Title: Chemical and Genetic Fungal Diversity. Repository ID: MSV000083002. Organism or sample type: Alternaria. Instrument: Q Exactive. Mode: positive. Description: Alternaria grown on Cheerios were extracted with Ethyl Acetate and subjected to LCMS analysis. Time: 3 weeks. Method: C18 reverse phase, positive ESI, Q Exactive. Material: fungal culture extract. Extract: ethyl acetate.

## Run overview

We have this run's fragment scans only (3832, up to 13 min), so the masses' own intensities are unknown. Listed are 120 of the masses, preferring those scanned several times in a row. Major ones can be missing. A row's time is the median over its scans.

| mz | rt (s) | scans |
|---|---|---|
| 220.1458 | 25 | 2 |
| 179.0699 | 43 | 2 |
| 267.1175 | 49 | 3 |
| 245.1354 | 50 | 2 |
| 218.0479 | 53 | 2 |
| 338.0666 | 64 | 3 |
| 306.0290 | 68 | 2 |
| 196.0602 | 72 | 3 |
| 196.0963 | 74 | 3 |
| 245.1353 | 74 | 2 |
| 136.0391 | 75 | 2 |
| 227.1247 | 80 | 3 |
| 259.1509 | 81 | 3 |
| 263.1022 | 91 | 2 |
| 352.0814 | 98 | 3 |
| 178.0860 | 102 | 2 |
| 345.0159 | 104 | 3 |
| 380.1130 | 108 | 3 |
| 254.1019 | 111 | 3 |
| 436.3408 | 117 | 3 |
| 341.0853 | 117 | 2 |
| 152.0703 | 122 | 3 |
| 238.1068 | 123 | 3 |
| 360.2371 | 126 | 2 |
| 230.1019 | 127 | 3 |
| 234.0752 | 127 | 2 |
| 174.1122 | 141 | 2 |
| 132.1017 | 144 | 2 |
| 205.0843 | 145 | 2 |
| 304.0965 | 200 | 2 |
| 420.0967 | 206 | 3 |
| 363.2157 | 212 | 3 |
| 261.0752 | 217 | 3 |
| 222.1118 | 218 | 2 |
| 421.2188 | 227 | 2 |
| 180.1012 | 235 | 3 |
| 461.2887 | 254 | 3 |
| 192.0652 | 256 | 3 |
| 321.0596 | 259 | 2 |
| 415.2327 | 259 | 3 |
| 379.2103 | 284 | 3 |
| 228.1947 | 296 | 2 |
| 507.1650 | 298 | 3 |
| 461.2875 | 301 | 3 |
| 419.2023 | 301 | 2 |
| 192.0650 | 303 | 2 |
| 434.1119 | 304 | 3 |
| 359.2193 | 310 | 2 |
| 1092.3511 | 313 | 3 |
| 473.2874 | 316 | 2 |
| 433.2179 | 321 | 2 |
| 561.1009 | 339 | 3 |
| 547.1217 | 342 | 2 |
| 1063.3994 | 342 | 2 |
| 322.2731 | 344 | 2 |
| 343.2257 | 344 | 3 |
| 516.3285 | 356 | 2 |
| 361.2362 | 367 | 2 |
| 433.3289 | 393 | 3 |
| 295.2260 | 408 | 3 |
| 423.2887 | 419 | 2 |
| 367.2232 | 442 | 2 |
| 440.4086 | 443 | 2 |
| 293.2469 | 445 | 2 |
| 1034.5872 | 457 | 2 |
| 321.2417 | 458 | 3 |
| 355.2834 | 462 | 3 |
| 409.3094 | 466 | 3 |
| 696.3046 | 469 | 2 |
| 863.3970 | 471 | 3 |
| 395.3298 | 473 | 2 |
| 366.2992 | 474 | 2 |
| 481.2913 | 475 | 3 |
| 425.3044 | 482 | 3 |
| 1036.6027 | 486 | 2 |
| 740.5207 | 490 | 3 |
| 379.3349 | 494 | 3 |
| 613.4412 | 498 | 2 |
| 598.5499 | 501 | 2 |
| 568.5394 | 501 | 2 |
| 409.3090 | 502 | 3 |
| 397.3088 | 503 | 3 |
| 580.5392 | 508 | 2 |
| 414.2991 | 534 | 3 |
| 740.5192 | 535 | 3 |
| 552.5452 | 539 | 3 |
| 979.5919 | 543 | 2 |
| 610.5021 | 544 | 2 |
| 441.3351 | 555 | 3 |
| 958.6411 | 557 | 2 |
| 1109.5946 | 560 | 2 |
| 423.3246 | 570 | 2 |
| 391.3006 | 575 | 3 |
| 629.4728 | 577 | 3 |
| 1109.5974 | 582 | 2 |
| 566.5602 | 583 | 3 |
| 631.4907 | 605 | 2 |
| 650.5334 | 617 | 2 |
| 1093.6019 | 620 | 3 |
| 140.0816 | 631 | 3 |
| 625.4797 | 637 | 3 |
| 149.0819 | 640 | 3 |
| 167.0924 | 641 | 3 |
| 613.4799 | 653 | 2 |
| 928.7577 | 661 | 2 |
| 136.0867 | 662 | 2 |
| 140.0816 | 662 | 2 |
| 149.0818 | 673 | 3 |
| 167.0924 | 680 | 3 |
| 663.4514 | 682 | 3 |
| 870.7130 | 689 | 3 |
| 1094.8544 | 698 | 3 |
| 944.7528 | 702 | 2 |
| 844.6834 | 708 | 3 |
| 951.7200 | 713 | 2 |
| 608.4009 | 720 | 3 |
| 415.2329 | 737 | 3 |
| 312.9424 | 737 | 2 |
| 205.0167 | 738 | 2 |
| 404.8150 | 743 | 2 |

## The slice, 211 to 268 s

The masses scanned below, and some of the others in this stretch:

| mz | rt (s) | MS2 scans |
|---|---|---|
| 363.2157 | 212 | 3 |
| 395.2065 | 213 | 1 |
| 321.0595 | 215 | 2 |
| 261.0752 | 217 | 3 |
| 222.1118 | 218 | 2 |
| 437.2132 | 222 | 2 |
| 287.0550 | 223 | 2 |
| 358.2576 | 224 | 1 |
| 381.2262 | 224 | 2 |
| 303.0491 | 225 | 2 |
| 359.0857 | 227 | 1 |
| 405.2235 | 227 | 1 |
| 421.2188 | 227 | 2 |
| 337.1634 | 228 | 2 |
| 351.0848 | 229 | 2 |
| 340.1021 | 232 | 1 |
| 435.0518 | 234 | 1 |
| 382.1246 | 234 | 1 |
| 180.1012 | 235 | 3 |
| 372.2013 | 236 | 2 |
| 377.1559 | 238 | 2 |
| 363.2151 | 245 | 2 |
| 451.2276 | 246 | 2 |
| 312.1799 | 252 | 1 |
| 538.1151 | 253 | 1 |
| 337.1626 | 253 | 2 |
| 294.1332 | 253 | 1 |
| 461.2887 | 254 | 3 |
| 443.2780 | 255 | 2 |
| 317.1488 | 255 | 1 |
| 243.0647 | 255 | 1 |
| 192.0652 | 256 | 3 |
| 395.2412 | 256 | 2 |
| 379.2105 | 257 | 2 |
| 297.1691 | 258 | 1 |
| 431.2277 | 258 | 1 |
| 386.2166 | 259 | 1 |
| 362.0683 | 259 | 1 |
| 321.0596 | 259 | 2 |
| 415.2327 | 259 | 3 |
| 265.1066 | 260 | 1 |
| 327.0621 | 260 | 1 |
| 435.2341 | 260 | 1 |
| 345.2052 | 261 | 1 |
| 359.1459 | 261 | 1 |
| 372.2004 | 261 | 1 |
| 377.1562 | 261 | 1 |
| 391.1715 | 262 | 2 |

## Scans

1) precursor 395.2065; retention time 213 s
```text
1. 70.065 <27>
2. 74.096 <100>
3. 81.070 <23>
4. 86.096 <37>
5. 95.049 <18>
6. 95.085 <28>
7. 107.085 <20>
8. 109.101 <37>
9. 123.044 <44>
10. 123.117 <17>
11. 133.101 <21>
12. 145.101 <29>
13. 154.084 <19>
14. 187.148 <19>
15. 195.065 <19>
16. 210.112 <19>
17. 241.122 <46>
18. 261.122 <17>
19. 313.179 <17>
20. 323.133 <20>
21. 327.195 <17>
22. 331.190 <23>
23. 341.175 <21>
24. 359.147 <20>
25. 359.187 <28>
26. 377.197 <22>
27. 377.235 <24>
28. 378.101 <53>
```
Precursor loses H2O to 377.197, 3 H2O to 341.175, CH2O2 + H2O to 331.190. Low-mass fragments fit 145.101 C11H13+, 133.101 C10H13+, 123.117 C9H15+, 123.044 C7H7O2+, 109.101 C8H13+, 107.085 C8H11+, 95.085 C7H11+, 95.049 C6H7O+, 86.096 C5H12N+, 81.070 C6H9+, 74.096 C4H12N+, 70.065 C4H8N+. No formula scored well. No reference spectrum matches.

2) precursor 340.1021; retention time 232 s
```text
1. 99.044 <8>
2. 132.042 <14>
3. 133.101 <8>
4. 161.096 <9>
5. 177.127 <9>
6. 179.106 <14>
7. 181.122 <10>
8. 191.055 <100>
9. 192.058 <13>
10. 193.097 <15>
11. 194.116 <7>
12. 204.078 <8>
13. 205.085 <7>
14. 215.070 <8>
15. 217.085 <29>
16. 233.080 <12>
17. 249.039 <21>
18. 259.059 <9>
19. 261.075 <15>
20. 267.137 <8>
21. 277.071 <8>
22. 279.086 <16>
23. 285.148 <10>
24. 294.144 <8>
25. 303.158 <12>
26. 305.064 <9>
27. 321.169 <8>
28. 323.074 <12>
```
Ion formula C15H18NO8+; adduct and structure open.
Assigned peaks: 305.064 C15H13O7+ loss of H2O + NH3 | 279.086 C14H15O6+ loss of CH3NO2 | 277.071 C14H13O6+ loss of CH5NO2 | 261.075 C14H13O5+ loss of CH5NO3 | 259.059 C14H11O5+ | 249.039 C12H9O6+ loss of C3H9NO2 | 233.080 C13H13O4+ | 217.085 C13H13O3+ | 215.070 C13H11O3+ | 205.085 C12H13O3+ | 194.116 C11H16NO2+ | 191.055 C7H11O6+ | 179.106 C11H15O2+ | 177.127 C12H17O+ | 161.096 C11H13O+ | 133.101 C10H13+ | 99.044 C5H7O2+

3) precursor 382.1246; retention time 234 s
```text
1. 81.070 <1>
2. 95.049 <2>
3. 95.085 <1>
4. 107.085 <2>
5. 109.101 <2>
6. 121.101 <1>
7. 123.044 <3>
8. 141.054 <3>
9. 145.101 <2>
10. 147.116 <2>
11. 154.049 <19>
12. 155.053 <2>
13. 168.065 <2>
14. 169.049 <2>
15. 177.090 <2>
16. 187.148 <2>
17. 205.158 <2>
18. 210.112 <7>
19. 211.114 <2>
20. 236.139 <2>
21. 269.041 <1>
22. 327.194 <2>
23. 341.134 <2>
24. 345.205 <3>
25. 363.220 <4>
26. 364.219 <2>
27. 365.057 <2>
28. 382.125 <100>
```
Likely formula C19H21NO6 ([M+Na]+, ion C19H21NNaO6+). This ion alone may not settle the call.
Assigned peaks: 382.125 C19H21NNaO6+ (precursor) | 269.041 C13H10NaO5+ | 210.112 C11H16NO3+ | 187.148 C14H19+ | 177.090 C11H13O2+ | 169.049 C8H9O4+ | 168.065 C8H10NO3+ | 154.049 C7H8NO3+ | 147.116 C11H15+ | 145.101 C11H13+ | 141.054 C7H9O3+ | 123.044 C7H7O2+ | 121.101 C9H13+ | 109.101 C8H13+ | 107.085 C8H11+ | 95.085 C7H11+ | 95.049 C6H7O+ | 81.070 C6H9+

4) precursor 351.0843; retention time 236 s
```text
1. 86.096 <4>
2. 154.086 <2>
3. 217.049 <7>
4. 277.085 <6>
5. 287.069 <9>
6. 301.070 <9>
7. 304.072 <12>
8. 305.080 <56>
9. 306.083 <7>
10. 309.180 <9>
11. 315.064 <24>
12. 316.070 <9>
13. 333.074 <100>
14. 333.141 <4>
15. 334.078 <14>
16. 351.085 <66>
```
Likely formula C20H14O6 ([M+H]+, ion C20H15O6+).
Possible structures for C20H14O6 [M+H]+ (probability): 4,7,8,9,10-pentahydroxy-8,9-dihydro-7H-perylen-3-one, O=C1C=Cc2c3ccc(O)c4c3c(c3ccc(O)c1c23)C(O)C(O)C4O (0.23) | Stemphyltoxin II, O=C1CCC2(O)c3c(ccc(O)c31)-c1ccc(O)c3c1C2C1OC1C3=O (0.20) | Alteichin, O=C1CC(O)C2c3c(ccc(O)c31)-c1ccc(O)c3c1C2(O)C=CC3=O (0.16) | none of these (0.41)
Assigned peaks: 351.085 C20H15O6+ (precursor) | 333.074 C20H13O5+ loss of H2O | 315.064 C20H11O4+ loss of 2 H2O | 305.080 C19H13O4+ loss of CH2O2 | 304.072 C19H12O4+• | 301.070 C16H13O6+ loss of C4H2 | 287.069 C19H11O3+ loss of CH2O2 + H2O | 277.085 C18H13O3+ loss of C2H2O3 | 217.049 C12H9O4+

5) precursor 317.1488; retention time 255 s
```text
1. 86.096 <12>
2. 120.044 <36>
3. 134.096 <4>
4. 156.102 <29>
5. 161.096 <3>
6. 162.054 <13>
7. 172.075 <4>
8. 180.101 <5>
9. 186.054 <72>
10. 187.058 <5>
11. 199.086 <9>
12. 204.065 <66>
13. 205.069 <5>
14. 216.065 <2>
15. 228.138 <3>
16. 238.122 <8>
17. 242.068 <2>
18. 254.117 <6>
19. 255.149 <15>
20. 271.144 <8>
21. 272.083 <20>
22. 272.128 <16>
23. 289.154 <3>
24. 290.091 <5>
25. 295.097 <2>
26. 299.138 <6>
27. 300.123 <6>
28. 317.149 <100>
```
Likely formula C17H20N2O4 ([M+H]+, ion C17H21N2O4+).
Assigned peaks: 317.149 C17H21N2O4+ (precursor) | 300.123 C17H18NO4+ loss of NH3 | 299.138 C17H19N2O3+ loss of H2O | 289.154 C16H21N2O3+ loss of CO | 272.128 C16H18NO3+ loss of CH3NO | 271.144 C16H19N2O2+ loss of CH2O2 | 255.149 C16H19N2O+ loss of CH2O3 | 254.117 C16H16NO2+ loss of CH5NO2 | 238.122 C16H16NO+ loss of CH5NO3 | 228.138 C15H18NO+ loss of C2H3NO3 | 204.065 C11H10NO3+ | 199.086 C12H11N2O+ | 186.054 C11H8NO2+ | 180.101 C10H14NO2+ | 172.075 C11H10NO+ | 162.054 C9H8NO2+ | 161.096 C11H13O+ | 156.102 C8H14NO2+ | 134.096 C9H12N+ | 120.044 C7H6NO+ | 86.096 C5H12N+

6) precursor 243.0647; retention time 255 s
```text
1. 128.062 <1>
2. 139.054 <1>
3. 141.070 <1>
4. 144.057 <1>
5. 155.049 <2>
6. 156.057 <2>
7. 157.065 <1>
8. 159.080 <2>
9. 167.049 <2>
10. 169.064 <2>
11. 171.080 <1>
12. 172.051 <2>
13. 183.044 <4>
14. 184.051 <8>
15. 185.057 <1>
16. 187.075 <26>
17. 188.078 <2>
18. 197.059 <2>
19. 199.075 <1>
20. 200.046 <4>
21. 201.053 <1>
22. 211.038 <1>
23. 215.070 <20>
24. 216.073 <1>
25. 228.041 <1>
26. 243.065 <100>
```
Ion formula C14H11O4+; adduct and structure open.
Assigned peaks: 243.065 C14H11O4+ (precursor) | 215.070 C13H11O3+ loss of CO | 200.046 C12H8O3+• | 197.059 C13H9O2+ loss of CH2O2 | 187.075 C12H11O2+ loss of C2O2 | 184.051 C12H8O2+• | 183.044 C12H7O2+ loss of C2H4O2 | 171.080 C12H11O+ loss of C2O3 | 169.064 C12H9O+ loss of C2H2O3 | 167.049 C12H7O+ loss of C2H4O3 | 159.080 C11H11O+ loss of C3O3 | 157.065 C11H9O+ loss of C3H2O3 | 155.049 C11H7O+ loss of C3H4O3 | 139.054 C11H7+

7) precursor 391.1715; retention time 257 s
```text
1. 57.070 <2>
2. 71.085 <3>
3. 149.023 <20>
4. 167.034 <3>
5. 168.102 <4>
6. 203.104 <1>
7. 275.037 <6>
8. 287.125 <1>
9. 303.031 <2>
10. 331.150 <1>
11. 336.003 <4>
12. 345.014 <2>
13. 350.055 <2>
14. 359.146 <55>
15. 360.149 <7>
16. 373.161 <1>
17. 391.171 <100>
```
Likely formula C19H28O7 ([M+Na]+, ion C19H28NaO7+).
Assigned peaks: 391.171 C19H28NaO7+ (precursor) | 359.146 C18H24NaO6+ loss of CH4O | 167.034 C8H7O4+ | 149.023 C8H5O3+ | 71.085 C5H11+ | 57.070 C4H9+

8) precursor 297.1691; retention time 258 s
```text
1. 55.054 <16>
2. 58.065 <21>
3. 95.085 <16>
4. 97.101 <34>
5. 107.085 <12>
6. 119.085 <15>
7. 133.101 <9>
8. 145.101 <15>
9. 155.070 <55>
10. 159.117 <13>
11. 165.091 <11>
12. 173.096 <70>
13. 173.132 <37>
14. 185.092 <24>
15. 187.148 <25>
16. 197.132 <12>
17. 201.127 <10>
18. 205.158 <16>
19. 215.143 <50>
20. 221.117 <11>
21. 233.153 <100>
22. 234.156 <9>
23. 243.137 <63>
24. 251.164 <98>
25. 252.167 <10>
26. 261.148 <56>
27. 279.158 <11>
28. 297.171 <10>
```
Ion formula C16H25O5+; adduct and structure open.
Assigned peaks: 297.171 C16H25O5+ (precursor) | 279.158 C16H23O4+ loss of H2O | 261.148 C16H21O3+ loss of 2 H2O | 251.164 C15H23O3+ loss of CH2O2 | 243.137 C16H19O2+ loss of 3 H2O | 233.153 C15H21O2+ loss of CH2O2 + H2O | 221.117 C13H17O3+ loss of C3H8O2 | 215.143 C15H19O+ | 205.158 C14H21O+ loss of C2H4O4 | 201.127 C14H17O+ | 197.132 C15H17+ | 187.148 C14H19+ | 173.132 C13H17+ | 165.091 C10H13O2+ | 159.117 C12H15+ | 155.070 C8H11O3+ | 145.101 C11H13+ | 133.101 C10H13+ | 119.085 C9H11+ | 107.085 C8H11+ | 97.101 C7H13+ | 95.085 C7H11+ | 55.054 C4H7+

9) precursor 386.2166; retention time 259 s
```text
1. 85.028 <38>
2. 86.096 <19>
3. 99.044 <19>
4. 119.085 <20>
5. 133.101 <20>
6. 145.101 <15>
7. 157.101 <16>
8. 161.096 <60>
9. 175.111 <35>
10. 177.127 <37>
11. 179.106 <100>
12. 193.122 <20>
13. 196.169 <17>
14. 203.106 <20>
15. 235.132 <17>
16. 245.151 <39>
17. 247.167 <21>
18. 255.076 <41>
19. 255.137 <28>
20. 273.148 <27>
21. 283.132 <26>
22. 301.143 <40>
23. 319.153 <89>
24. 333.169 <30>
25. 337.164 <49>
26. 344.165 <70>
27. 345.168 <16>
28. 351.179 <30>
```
Appears at about the same time as scan 7, and the two masses fit one molecule, C19H28O7, as [M+Na]+ there and [M+NH4]+ here. That would make the ion C19H32NO7+.
Assigned peaks: 351.179 C19H27O6+ loss of H2O + NH3 | 337.164 C18H25O6+ | 333.169 C19H25O5+ loss of 2 H2O + NH3 | 319.153 C18H23O5+ | 301.143 C18H21O4+ | 283.132 C18H19O3+ | 273.148 C17H21O3+ | 255.137 C17H19O2+ | 235.132 C14H19O3+ | 203.106 C13H15O2+ | 196.169 C12H22NO+ | 193.122 C12H17O2+ | 179.106 C11H15O2+ | 177.127 C12H17O+ | 175.111 C12H15O+ | 161.096 C11H13O+ | 157.101 C12H13+ | 145.101 C11H13+ | 133.101 C10H13+ | 119.085 C9H11+ | 99.044 C5H7O2+ | 85.028 C4H5O2+

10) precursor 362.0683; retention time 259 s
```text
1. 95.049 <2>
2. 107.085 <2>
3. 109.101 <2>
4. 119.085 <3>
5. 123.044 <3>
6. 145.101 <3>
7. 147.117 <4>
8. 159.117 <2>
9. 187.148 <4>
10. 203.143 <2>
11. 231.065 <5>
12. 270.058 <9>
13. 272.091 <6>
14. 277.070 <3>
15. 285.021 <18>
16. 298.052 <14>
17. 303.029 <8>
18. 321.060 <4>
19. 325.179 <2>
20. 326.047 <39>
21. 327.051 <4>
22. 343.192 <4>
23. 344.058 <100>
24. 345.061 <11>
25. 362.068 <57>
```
Ion formula C17H16NO6S+; adduct and structure open.
Assigned peaks: 362.068 C17H16NO6S+ (precursor) | 344.058 C17H14NO5S+ loss of H2O | 326.047 C17H12NO4S+ loss of 2 H2O | 298.052 C16H12NO3S+ loss of CH2O2 + H2O | 285.021 C15H9O4S+ loss of C2H7NO2 | 272.091 C15H14NO4+ loss of C2H2O2S | 270.058 C15H12NO2S+ loss of C2H4O4 | 231.065 C13H11O4+

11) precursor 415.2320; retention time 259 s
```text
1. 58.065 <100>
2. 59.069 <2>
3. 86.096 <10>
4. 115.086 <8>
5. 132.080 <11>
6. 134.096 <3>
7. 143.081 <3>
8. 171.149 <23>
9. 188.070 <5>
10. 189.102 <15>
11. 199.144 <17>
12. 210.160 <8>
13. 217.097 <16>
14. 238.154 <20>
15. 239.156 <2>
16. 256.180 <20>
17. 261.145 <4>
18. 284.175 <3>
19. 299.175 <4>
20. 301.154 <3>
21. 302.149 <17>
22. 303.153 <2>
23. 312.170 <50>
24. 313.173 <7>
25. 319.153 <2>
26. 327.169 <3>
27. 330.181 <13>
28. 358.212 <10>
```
Neutral formula C22H30N4O4 ([M+H]+); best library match Tentoxin, SMILES C1(=O)C(CC(C)C)NC(=O)C(C)N(C)C(=O)CNC(=O)C(=Cc2ccccc2)N1C. No standard was run, so an isomer is possible.
Assigned peaks: 358.212 C20H28N3O3+ loss of C2H3NO | 330.181 C18H24N3O3+ loss of C4H7NO | 327.169 C19H23N2O3+ loss of C3H8N2O | 312.170 C18H22N3O2+ | 302.149 C16H20N3O3+ | 301.154 C17H21N2O3+ | 284.175 C17H22N3O+ | 256.180 C16H22N3+ | 238.154 C12H20N3O2+ | 217.097 C12H13N2O2+ | 210.160 C11H20N3O+ | 199.144 C10H19N2O2+ | 189.102 C11H13N2O+ | 188.070 C11H10NO2+ | 171.149 C9H19N2O+ | 143.081 C6H11N2O2+ | 132.080 C9H10N+ | 115.086 C5H11N2O+ | 86.096 C5H12N+ | 58.065 C3H8N+

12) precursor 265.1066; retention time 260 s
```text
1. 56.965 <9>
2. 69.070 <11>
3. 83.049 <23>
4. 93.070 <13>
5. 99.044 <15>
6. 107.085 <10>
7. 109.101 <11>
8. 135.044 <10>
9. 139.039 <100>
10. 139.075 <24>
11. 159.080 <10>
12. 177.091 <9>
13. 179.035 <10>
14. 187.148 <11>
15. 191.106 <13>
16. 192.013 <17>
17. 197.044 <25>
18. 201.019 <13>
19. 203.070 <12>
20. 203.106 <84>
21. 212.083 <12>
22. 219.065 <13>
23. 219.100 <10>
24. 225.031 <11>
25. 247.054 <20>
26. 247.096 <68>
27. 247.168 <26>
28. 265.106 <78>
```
Ion formula C14H17O5+; adduct and structure open.
Assigned peaks: 265.106 C14H17O5+ (precursor) | 247.096 C14H15O4+ loss of H2O | 219.065 C12H11O4+ loss of C2H6O | 212.083 C14H12O2+• | 203.106 C13H15O2+ loss of CH2O3 | 203.070 C12H11O3+ loss of C2H6O2 | 197.044 C9H9O5+ loss of C5H8 | 191.106 C12H15O2+ loss of C2H2O3 | 177.091 C11H13O2+ loss of C3H4O3 | 159.080 C11H11O+ | 139.075 C8H11O2+ | 139.039 C7H7O3+ | 135.044 C8H7O2+ | 109.101 C8H13+ | 107.085 C8H11+ | 99.044 C5H7O2+ | 93.070 C7H9+ | 83.049 C5H7O+ | 69.070 C5H9+

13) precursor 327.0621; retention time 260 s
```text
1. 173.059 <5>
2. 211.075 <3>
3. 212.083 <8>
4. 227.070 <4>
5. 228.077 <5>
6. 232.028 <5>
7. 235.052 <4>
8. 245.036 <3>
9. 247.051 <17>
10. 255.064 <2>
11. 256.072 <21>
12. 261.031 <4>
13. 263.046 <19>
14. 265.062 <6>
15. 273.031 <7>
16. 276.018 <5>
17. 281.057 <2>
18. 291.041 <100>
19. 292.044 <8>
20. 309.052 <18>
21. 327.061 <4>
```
Likely formula C15H15ClO6 ([M+H]+, ion C15H16ClO6+).
Assigned peaks: 327.061 C15H16ClO6+ (precursor) | 309.052 C15H14ClO5+ loss of H2O | 291.041 C15H12ClO4+ loss of 2 H2O | 273.031 C15H10ClO3+ loss of 3 H2O | 265.062 C14H14ClO3+ loss of CH2O3 | 263.046 C14H12ClO3+ loss of CH2O2 + H2O | 256.072 C15H12O4+• | 247.051 C14H12ClO2+ loss of CH4O4 | 235.052 C13H12ClO2+ loss of C2H4O4 | 227.070 C14H11O3+ | 173.059 C11H9O2+

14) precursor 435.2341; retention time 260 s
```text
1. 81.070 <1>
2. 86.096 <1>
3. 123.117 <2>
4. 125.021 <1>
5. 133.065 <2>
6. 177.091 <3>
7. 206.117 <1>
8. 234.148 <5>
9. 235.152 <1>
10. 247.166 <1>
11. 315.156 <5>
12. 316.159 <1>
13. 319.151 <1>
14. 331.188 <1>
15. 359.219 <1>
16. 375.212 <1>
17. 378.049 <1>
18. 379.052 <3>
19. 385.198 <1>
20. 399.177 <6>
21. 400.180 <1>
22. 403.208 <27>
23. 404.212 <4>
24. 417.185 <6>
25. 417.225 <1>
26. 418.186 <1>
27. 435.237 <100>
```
Likely formula C22H36O7 ([M+Na]+, ion C22H36NaO7+).
Assigned peaks: 435.237 C22H36NaO7+ (precursor) | 403.208 C21H32NaO6+ loss of CH4O | 315.156 C17H24NaO4+ | 177.091 C11H13O2+ | 133.065 C9H9O+ | 123.117 C9H15+

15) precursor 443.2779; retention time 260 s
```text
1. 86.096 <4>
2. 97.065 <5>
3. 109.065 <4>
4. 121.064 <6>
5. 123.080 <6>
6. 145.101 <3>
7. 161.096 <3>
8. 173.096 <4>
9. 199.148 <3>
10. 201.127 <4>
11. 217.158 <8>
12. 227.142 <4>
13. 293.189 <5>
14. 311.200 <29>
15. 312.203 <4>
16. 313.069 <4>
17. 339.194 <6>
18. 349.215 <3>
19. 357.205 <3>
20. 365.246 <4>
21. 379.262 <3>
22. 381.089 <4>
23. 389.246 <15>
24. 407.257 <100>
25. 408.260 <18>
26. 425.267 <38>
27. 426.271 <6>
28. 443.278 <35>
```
Ion formula C27H39O5+; adduct and structure open.
Assigned peaks: 443.278 C27H39O5+ (precursor) | 425.267 C27H37O4+ loss of H2O | 407.257 C27H35O3+ loss of 2 H2O | 389.246 C27H33O2+ loss of 3 H2O | 339.194 C22H27O3+ | 311.200 C21H27O2+ | 293.189 C21H25O+ | 227.142 C16H19O+ | 217.158 C15H21O+ | 173.096 C12H13O+ | 123.080 C8H11O+ | 121.064 C8H9O+ | 109.065 C7H9O+ | 97.065 C6H9O+

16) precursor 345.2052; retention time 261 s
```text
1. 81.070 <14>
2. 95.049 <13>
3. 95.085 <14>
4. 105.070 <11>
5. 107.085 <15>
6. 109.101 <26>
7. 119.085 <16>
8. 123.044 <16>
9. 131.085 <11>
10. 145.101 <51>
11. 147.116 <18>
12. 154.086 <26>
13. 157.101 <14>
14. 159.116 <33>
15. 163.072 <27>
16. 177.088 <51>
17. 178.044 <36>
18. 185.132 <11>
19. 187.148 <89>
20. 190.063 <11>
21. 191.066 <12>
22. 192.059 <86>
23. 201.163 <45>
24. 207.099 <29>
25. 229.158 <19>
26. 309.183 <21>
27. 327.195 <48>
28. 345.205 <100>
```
Ion formula C21H29O4+; adduct and structure open.
Assigned peaks: 345.205 C21H29O4+ (precursor) | 327.195 C21H27O3+ loss of H2O | 309.183 C21H25O2+ loss of 2 H2O | 229.158 C16H21O+ | 201.163 C15H21+ | 190.063 C11H10O3+• | 187.148 C14H19+ | 185.132 C14H17+ | 159.116 C12H15+ | 157.101 C12H13+ | 147.116 C11H15+ | 145.101 C11H13+ | 131.085 C10H11+ | 123.044 C7H7O2+ | 119.085 C9H11+ | 109.101 C8H13+ | 107.085 C8H11+ | 105.070 C8H9+ | 95.085 C7H11+ | 95.049 C6H7O+ | 81.070 C6H9+

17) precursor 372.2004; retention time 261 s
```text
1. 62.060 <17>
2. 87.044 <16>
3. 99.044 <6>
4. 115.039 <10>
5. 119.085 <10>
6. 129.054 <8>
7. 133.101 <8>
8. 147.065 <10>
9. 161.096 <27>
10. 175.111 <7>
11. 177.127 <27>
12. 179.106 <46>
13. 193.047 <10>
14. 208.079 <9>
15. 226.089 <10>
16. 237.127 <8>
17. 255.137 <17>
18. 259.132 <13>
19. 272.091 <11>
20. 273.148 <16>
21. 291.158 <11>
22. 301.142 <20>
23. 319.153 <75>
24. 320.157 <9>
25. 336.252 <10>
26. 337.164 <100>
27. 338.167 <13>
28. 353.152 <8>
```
Likely formula C18H26O7 ([M+NH4]+, ion C18H30NO7+).
Assigned peaks: 337.164 C18H25O6+ loss of H2O + NH3 | 319.153 C18H23O5+ loss of 2 H2O + NH3 | 301.142 C18H21O4+ | 291.158 C17H23O4+ | 273.148 C17H21O3+ | 259.132 C16H19O3+ | 255.137 C17H19O2+ | 237.127 C17H17O+ | 179.106 C11H15O2+ | 177.127 C12H17O+ | 175.111 C12H15O+ | 161.096 C11H13O+ | 147.065 C6H11O4+ | 133.101 C10H13+ | 129.054 C6H9O3+ | 119.085 C9H11+ | 115.039 C5H7O3+ | 99.044 C5H7O2+ | 87.044 C4H7O2+

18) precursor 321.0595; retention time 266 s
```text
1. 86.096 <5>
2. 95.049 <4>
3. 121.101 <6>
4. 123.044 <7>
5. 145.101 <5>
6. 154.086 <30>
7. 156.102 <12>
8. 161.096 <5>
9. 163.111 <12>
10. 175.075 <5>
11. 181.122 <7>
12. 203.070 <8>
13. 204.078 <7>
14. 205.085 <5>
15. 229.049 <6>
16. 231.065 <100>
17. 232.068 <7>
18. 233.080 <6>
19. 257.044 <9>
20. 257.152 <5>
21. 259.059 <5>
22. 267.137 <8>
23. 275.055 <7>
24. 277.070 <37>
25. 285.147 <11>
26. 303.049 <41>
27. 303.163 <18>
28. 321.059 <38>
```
[M+H]+ of C15H12O8; a weak lead is alternarian acid, COc1cc(O)c(C(=O)O)c(-c2c(C)cc(C(=O)O)oc2=O)c1 or something close to it.
Possible structures for C15H12O8 [M+H]+ (probability): alternarian acid, COc1cc(O)c(C(=O)O)c(-c2c(C)cc(C(=O)O)oc2=O)c1 (0.09) | Alternatain B, COc1cc(O)c(C(=O)O)c(-c2cc(=O)oc(C(=O)O)c2C)c1 (0.05) | none of these (0.86)
Assigned peaks: 321.059 C15H13O8+ (precursor) | 303.049 C15H11O7+ loss of H2O | 277.070 C14H13O6+ loss of CO2 | 275.055 C14H11O6+ loss of CH2O2 | 259.059 C14H11O5+ loss of CH2O3 | 257.044 C14H9O5+ loss of CH2O2 + H2O | 233.080 C13H13O4+ loss of C2O4 | 231.065 C13H11O4+ loss of C2H2O4 | 229.049 C13H9O4+ loss of C2H4O4 | 205.085 C12H13O3+ | 203.070 C12H11O3+ | 175.075 C11H11O2+ | 123.044 C7H7O2+ | 95.049 C6H7O+

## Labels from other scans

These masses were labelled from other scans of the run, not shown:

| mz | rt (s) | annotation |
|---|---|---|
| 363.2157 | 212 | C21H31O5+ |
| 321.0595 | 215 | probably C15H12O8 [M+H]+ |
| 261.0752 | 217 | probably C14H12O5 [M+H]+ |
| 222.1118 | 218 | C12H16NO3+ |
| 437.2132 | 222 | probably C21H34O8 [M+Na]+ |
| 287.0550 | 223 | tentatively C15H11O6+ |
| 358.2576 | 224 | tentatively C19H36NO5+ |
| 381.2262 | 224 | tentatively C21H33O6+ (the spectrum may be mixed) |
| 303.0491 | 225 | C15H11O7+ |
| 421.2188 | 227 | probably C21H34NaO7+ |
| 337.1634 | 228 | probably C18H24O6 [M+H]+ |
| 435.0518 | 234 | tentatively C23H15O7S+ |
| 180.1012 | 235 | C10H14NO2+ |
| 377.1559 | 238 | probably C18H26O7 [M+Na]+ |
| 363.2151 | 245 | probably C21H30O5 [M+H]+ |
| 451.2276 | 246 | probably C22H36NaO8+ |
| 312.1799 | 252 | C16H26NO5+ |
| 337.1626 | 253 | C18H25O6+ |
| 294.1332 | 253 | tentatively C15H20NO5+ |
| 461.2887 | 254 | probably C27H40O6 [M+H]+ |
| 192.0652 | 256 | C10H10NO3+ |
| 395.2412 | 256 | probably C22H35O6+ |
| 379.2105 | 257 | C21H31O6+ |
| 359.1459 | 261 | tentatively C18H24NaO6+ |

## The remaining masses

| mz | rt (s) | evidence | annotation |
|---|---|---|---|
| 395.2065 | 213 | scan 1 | not assigned |
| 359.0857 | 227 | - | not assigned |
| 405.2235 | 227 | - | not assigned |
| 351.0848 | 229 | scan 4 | probably C20H14O6 [M+H]+ |
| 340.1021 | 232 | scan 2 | C15H18NO8+ |
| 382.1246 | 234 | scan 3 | probably C19H21NO6 [M+Na]+ |
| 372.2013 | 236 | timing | probably [M+NH4]+ of the molecule that gives 377.1559 (C18H26O7) |
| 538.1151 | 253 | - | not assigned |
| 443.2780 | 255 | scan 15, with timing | probably [M+H-H2O]+ of the molecule that gives 461.2887 (C27H40O6) |
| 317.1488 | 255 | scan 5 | probably C17H20N2O4 [M+H]+ |
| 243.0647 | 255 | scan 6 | C14H11O4+ |
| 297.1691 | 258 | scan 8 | C16H25O5+ |
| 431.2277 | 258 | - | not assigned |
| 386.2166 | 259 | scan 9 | probably C19H28O7 [M+NH4]+ |
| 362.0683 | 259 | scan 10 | C17H16NO6S+ |
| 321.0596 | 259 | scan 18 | tentatively alternarian acid or an isomer, C15H12O8 [M+H]+ |
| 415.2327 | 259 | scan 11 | putatively Tentoxin or an isomer, C22H30N4O4 [M+H]+ |
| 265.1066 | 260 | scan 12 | C14H17O5+ |
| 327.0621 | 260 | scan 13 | probably C15H15ClO6 [M+H]+ |
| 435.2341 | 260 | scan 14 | probably C22H36O7 [M+Na]+ |
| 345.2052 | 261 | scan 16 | C21H29O4+ |
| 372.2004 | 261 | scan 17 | probably C18H26O7 [M+NH4]+ |
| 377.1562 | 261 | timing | probably [M+Na]+ of the molecule that gives 372.2004 (C18H26O7) |
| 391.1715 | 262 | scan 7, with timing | probably [M+Na]+ of the molecule that gives 386.2166 (C19H28O7) |

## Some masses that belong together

- At 238 s, 2 masses probably come from one molecule, C18H26O7: 377.1559 [M+Na]+ and 372.2013 [M+NH4]+.
- At 254 s, 2 masses probably come from one molecule, C27H40O6: 461.2887 [M+H]+ and 443.2780 [M+H-H2O]+.
- At 259 s, 2 masses probably come from one molecule, C19H28O7: 386.2166 [M+NH4]+ and 391.1715 [M+Na]+.
- At 261 s, 2 masses probably come from one molecule, C18H26O7: 372.2004 [M+NH4]+ and 377.1562 [M+Na]+.